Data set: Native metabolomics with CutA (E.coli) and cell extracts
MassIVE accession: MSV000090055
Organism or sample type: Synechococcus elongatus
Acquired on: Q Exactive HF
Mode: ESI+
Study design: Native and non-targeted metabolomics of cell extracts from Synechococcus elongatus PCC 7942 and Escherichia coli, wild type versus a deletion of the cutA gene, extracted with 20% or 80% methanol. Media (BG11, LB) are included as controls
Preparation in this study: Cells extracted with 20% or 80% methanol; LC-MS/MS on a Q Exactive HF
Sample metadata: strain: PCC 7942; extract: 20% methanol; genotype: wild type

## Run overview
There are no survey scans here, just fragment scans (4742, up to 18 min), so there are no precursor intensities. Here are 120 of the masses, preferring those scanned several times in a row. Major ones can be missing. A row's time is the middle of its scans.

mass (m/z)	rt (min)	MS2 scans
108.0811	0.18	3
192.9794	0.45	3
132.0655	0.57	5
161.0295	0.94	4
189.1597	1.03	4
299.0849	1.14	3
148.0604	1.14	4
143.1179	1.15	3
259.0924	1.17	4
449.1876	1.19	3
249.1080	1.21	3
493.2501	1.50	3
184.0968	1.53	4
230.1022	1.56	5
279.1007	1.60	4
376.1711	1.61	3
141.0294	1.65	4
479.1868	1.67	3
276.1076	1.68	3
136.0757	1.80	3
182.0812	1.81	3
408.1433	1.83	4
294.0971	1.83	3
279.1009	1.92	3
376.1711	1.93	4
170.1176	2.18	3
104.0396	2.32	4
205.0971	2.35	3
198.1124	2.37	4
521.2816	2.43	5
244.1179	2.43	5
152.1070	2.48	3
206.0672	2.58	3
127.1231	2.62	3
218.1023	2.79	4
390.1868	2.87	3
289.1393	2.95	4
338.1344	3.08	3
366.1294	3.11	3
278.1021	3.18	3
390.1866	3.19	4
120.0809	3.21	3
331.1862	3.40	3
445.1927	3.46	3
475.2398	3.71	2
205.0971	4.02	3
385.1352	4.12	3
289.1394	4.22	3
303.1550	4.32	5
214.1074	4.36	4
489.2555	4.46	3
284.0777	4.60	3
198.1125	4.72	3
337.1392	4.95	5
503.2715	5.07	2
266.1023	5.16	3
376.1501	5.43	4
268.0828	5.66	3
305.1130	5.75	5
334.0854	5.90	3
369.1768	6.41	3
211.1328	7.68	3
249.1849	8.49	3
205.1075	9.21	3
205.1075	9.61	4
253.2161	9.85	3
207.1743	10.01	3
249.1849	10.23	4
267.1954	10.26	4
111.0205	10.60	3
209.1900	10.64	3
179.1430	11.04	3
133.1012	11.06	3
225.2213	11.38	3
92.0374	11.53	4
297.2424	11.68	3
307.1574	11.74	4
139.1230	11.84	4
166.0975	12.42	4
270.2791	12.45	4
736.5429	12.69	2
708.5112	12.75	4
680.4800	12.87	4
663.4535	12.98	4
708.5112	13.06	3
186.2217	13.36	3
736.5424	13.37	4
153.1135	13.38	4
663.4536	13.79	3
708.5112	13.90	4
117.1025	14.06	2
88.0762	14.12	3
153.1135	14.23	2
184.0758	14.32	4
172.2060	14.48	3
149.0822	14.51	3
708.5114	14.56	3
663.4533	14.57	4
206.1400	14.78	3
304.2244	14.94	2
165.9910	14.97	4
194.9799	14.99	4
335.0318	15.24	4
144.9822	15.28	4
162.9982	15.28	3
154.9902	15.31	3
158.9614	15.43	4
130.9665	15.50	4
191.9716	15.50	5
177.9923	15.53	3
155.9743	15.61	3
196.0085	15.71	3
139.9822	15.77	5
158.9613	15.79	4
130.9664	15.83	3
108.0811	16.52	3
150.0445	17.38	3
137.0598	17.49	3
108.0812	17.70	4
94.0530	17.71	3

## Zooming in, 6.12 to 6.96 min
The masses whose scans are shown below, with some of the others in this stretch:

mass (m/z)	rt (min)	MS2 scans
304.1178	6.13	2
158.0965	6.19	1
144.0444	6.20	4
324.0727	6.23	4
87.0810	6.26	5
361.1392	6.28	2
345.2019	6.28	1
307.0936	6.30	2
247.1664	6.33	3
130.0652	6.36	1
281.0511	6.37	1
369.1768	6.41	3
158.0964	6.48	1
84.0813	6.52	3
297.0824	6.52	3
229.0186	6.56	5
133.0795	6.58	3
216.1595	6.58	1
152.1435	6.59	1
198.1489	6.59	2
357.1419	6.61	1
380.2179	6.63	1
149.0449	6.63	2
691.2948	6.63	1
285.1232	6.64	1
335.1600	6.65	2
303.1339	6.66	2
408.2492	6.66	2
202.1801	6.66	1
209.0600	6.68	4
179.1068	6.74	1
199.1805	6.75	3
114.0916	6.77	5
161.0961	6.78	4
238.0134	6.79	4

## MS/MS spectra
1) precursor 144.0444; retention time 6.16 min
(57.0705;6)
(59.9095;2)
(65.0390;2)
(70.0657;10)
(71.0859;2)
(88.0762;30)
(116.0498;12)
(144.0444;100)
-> Composition C9H6NO+; not identified further.

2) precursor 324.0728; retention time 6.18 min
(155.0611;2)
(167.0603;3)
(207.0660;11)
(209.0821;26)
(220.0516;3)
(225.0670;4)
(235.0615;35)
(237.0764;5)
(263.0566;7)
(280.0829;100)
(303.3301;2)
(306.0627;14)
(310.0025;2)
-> Ion C15H10N5O4+, likely [M+H]+ of C15H9N5O4; structure open.
Peaks: 207.0660 C12H7N4+; 209.0821 C12H9N4+; 225.0670 C13H9N2O2+; 235.0615 C13H7N4O+; 280.0829 C14H10N5O2+; 306.0627 C15H8N5O3+

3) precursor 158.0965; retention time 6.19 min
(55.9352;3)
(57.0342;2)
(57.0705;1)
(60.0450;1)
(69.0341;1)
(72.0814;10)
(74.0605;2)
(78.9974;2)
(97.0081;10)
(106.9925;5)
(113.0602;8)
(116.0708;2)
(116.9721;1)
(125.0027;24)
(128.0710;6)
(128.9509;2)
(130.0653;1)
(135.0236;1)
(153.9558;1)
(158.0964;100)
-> Unassigned.

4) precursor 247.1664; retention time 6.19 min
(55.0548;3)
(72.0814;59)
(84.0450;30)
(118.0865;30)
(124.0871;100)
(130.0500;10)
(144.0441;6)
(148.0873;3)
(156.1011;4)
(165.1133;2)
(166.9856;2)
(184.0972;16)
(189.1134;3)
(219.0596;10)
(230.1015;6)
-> Tentative composition C12H19N6+. The call may need more than this one scan.
Peaks: 72.0814 C4H10N+; 124.0871 C6H10N3+

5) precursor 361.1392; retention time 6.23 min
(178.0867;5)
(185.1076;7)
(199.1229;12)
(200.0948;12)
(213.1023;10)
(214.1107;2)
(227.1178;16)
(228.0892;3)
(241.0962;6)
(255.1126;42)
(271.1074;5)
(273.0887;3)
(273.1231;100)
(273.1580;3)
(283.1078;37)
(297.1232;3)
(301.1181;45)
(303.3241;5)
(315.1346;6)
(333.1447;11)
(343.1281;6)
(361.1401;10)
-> Ion C18H21N2O6+, likely [M+H]+ of C18H20N2O6; structure open.
Peaks: 178.0867 C10H12NO2+; 185.1076 C12H13N2+; 199.1229 C13H15N2+; 200.0948 C12H12N2O+•; 213.1023 C13H13N2O+; 227.1178 C14H15N2O+; 255.1126 C15H15N2O2+; 271.1074 C15H15N2O3+; 273.1231 C15H17N2O3+; 283.1078 C16H15N2O3+; 301.1181 C16H17N2O4+; 315.1346 C17H19N2O4+; 333.1447 C17H21N2O5+; 361.1401 C18H21N2O6+ precursor
Ranked candidates for C18H20N2O6 [M+H]+: CC1=C(CCC(=O)O)C(=Cc2[nH]c(C=O)c(C)c2CCC(=O)O)NC1=O (in silico) (9%); Cc1c(-c2[nH]c(C=O)c(CCC(=O)O)c2C)[nH]c(C=O)c1CCC(=O)O (in silico) (3%); Cc1c(C=O)[nH]c(-c2[nH]c(C=O)c(C)c2CCC(=O)O)c1CCC(=O)O (in silico) (3%); none of these (85%)

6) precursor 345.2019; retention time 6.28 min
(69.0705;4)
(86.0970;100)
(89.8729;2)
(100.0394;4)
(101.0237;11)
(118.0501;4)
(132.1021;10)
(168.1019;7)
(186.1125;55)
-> Ion C16H29N2O6+, likely [M+H]+ of C16H28N2O6; structure open. Likely class: Carboxylic acids and derivatives.
Peaks: 86.0970 C5H12N+; 100.0394 C4H6NO2+; 101.0237 C4H5O3+; 132.1021 C6H14NO2+; 168.1019 C9H14NO2+; 186.1125 C9H16NO3+

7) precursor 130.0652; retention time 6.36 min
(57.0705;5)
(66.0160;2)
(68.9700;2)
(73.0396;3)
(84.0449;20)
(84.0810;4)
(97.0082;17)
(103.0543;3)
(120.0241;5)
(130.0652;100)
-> Tentative composition C9H8N+.

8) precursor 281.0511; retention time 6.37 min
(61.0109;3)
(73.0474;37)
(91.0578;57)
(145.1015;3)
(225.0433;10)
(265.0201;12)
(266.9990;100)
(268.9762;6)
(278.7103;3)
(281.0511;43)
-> Likely siloxane background ion.

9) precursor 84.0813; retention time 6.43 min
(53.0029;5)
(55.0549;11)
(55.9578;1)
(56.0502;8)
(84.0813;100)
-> Tentative composition C5H10N+.
Peaks: 55.0549 C4H7+; 56.0502 C3H6N+; 84.0813 C5H10N+ precursor
Ranked candidates for C5H9N [M+H]+: 2-methyl-1-azabicyclo[1.1.1]pentane, CC1C2CN1C2 (10%); 1,2,3,6-Tetrahydropyridine, C1=CCNCC1 (7%); 2-Methylbutyronitrile, CCC(C)C#N (5%); none of these (78%)

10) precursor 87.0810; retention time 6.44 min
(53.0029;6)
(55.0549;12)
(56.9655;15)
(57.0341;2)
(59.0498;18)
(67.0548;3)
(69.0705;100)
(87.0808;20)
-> Ion C5H11O+, likely [M+H]+ of C5H10O; structure open.
Peaks: 55.0549 C4H7+; 59.0498 C3H7O+; 69.0705 C5H9+; 87.0808 C5H11O+ precursor
Ranked candidates for C5H10O [M+H]+: Pentanal, CCCCC=O (28%); Cyclopentanol, OC1CCCC1 (6%); 1-Penten-3-ol, C=CC(O)CC (5%); Tetrahydropyran, C1CCOCC1 (5%); none of these (56%)

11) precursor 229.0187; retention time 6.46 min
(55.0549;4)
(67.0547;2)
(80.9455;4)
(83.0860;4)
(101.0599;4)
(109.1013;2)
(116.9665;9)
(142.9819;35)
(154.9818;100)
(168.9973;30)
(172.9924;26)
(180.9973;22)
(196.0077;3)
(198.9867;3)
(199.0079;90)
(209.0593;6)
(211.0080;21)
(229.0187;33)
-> Mass differences fit H2O to 211.0080, CH2O to 199.0079, C2H4O2 to 168.9973.

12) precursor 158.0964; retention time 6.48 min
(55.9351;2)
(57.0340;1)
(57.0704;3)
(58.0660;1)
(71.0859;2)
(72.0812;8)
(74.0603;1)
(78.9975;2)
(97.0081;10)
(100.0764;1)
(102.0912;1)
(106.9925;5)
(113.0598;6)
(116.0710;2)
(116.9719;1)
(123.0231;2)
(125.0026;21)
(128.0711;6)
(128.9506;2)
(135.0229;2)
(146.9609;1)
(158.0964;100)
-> No annotation.

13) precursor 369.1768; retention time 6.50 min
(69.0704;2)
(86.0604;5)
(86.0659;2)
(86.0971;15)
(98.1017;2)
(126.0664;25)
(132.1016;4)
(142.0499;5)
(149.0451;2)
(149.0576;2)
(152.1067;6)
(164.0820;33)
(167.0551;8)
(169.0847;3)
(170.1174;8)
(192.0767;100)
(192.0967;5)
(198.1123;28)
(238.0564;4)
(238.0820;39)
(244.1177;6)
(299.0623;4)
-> Ion C16H25N4O6+, likely [M+H]+ of C16H24N4O6; structure open.
Peaks: 86.0604 C4H8NO+; 86.0971 C5H12N+; 126.0664 C5H8N3O+; 142.0499 C6H8NO3+; 152.1067 C9H14NO+; 164.0820 C8H10N3O+; 167.0551 C5H11O6+; 170.1174 C9H16NO2+; 192.0767 C9H10N3O2+; 198.1123 C10H16NO3+; 238.0820 C10H12N3O4+; 244.1177 C11H18NO5+

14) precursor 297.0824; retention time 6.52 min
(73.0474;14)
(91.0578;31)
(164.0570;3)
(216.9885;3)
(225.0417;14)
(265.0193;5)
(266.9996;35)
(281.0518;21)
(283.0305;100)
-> Reads as iron adduct ion (FeC10H25O4S+).

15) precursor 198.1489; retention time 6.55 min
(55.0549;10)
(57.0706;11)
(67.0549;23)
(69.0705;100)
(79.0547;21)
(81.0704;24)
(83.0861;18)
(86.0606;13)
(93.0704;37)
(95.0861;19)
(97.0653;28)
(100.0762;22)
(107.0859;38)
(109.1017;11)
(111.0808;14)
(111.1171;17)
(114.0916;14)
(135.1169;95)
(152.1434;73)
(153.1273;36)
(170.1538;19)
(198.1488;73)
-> Composition C11H20NO2+; not identified further.
Peaks: 55.0549 C4H7+; 57.0706 C4H9+; 67.0549 C5H7+; 69.0705 C5H9+; 79.0547 C6H7+; 81.0704 C6H9+; 83.0861 C6H11+; 86.0606 C4H8NO+; 93.0704 C7H9+; 95.0861 C7H11+; 97.0653 C6H9O+; 100.0762 C5H10NO+; 107.0859 C8H11+; 109.1017 C8H13+; 111.0808 C7H11O+; 111.1171 C8H15+; 114.0916 C6H12NO+; 135.1169 C10H15+; 152.1434 C10H18N+; 153.1273 C10H17O+; 170.1538 C10H20NO+; 198.1488 C11H20NO2+ precursor
Ranked candidates: azacyclododecane-2,12-dione, O=C1CCCCCCCCCC(=O)N1 as [M+H]+ (7%); 11-amino-11-oxoundecanoic acid, NC(=O)CCCCCCCCCC(=O)O as [M+H-H2O]+ (in silico) (3%); none of these (90%)

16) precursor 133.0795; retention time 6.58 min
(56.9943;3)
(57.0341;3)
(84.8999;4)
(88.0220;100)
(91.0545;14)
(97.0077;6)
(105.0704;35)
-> Ion C5H13N2S+, likely [M+H]+ of C5H12N2S; structure open. This scan alone may not settle the call.
Peaks: 88.0220 C3H6NS+

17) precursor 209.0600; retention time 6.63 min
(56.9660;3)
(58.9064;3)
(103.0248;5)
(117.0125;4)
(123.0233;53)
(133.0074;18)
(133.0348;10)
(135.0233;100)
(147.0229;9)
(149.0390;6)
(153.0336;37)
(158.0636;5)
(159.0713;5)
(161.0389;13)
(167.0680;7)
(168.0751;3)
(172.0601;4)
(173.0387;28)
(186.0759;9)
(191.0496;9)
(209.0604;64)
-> Mass differences fit 2 H2O to 173.0387. Tentative formulas, best first: C14H9O2+ 0.93.

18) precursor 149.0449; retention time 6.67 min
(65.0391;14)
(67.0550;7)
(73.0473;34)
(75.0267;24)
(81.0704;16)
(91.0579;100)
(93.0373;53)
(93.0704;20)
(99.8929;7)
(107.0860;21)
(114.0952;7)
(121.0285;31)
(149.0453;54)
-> Not annotated.

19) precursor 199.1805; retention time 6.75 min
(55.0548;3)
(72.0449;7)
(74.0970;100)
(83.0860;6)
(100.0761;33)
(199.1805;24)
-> Ion C11H23N2O+, likely [M+H]+ of C11H22N2O; structure open.
Peaks: 72.0449 C3H6NO+; 74.0970 C4H12N+; 83.0860 C6H11+; 100.0761 C5H10NO+; 199.1805 C11H23N2O+ precursor
Ranked candidates for C11H22N2O [M+H]+: 3-cyclohexyl-1,1-diethylurea, CCN(CC)C(=O)NC1CCCCC1 (20%); none of these (80%)

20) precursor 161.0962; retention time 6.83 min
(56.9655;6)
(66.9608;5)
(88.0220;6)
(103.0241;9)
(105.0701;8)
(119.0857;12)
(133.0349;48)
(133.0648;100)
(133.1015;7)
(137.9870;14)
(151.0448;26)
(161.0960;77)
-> Composition C11H13O+; not identified further.
Peaks: 105.0701 C8H9+; 119.0857 C9H11+; 133.0648 C9H9O+; 133.1015 C10H13+; 161.0960 C11H13O+ precursor
Ranked candidates: Ethyl 3-phenylpropionate, CCOC(=O)CCc1ccccc1 as [M+H-H2O]+ (32%); 3-(4-ethylphenyl)propanoic Acid, CCc1ccc(CCC(=O)O)cc1 as [M+H-H2O]+ (4%); 1-(4-ethylphenyl)prop-2-en-1-one, C=CC(=O)c1ccc(CC)cc1 as [M+H]+ (4%); none of these (60%)

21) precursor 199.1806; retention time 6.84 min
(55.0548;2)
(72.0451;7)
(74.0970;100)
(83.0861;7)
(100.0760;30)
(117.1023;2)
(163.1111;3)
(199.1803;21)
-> Ion C11H23N2O+, likely [M+H]+ of C11H22N2O; structure open.
Peaks: 72.0451 C3H6NO+; 74.0970 C4H12N+; 83.0861 C6H11+; 100.0760 C5H10NO+; 199.1803 C11H23N2O+ precursor
Ranked candidates for C11H22N2O [M+H]+: 3-cyclohexyl-1,1-diethylurea, CCN(CC)C(=O)NC1CCCCC1 (20%); none of these (80%)

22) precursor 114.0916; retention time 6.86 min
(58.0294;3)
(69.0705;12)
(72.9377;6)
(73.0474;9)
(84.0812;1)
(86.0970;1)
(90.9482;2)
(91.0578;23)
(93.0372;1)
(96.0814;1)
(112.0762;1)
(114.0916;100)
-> Ion C6H12NO+, likely [M+H]+ of C6H11NO; structure open.

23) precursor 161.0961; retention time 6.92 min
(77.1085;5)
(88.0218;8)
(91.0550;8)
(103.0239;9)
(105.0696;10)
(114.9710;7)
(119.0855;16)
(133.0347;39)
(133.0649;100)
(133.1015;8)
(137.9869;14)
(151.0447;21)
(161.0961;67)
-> Composition C11H13O+; not identified further.
Peaks: 91.0550 C7H7+; 105.0696 C8H9+; 119.0855 C9H11+; 133.0649 C9H9O+; 133.1015 C10H13+; 161.0961 C11H13O+ precursor
Ranked candidates: Ethyl 3-phenylpropionate, CCOC(=O)CCc1ccccc1 as [M+H-H2O]+ (32%); 3-(4-ethylphenyl)propanoic Acid, CCc1ccc(CCC(=O)O)cc1 as [M+H-H2O]+ (4%); 1-(4-ethylphenyl)prop-2-en-1-one, C=CC(=O)c1ccc(CC)cc1 as [M+H]+ (4%); none of these (60%)

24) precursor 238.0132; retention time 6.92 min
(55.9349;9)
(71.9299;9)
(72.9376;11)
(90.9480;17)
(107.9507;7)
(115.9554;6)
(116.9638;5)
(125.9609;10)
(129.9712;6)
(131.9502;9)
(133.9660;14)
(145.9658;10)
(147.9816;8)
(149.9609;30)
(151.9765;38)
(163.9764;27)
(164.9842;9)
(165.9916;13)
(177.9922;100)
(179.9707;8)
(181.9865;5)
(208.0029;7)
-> Likely inorganic or metal-containing ion.

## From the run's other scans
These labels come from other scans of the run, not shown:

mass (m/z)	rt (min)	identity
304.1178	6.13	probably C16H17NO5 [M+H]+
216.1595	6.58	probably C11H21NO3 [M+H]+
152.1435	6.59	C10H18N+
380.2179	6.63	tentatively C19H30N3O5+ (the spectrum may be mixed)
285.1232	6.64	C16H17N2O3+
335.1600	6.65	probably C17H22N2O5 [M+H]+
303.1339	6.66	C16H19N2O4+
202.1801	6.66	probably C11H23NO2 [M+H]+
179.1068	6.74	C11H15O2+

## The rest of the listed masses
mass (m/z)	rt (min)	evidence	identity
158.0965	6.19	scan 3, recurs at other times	not assigned (perhaps background, or a peak's tail)
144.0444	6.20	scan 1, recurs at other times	probably C9H6NO+ (perhaps background, or a peak's tail)
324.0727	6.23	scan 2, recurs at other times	probably C15H9N5O4 [M+H]+ (perhaps background, or a peak's tail)
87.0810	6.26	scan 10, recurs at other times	probably C5H10O [M+H]+ (perhaps background, or a peak's tail)
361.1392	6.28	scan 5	probably C18H20N2O6 [M+H]+
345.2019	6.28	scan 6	probably C16H28N2O6 [M+H]+
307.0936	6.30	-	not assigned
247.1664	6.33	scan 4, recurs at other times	tentatively C12H19N6+ (perhaps background, or a peak's tail)
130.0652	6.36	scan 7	tentatively C9H8N+
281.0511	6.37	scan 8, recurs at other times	probably a siloxane background ion (perhaps background, or a peak's tail)
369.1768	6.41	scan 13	probably C16H24N4O6 [M+H]+
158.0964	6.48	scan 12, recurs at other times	not assigned (perhaps background, or a peak's tail)
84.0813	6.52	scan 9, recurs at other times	tentatively C5H10N+ (perhaps background, or a peak's tail)
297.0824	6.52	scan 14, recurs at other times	probably an iron adduct ion (perhaps background, or a peak's tail)
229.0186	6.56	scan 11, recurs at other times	not assigned (perhaps background, or a peak's tail)
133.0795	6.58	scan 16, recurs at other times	probably C5H12N2S [M+H]+ (perhaps background, or a peak's tail)
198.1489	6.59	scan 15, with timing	probably [M+H-H2O]+ of the molecule that gives 216.1595 (C11H21NO3)
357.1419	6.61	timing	probably [M+Na]+ of the molecule that gives 335.1600 (C17H22N2O5)
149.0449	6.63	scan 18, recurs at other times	not assigned (perhaps background, or a peak's tail)
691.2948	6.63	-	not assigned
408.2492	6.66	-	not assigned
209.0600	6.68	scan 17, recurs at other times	not assigned (perhaps background, or a peak's tail)
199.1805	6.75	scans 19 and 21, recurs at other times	probably C11H22N2O [M+H]+ (perhaps background, or a peak's tail)
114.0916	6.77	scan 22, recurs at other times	probably C6H11NO [M+H]+ (perhaps background, or a peak's tail)
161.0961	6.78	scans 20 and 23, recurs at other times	C11H13O+ (perhaps background, or a peak's tail)
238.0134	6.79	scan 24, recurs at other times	probably an inorganic or metal-containing ion (perhaps background, or a peak's tail)

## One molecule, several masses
- At 6.58 min, 2 masses probably come from one molecule, C11H21NO3: 216.1595 [M+H]+ and 198.1489 [M+H-H2O]+.
- At 6.65 min, 2 masses probably come from one molecule, C17H22N2O5: 335.1600 [M+H]+ and 357.1419 [M+Na]+.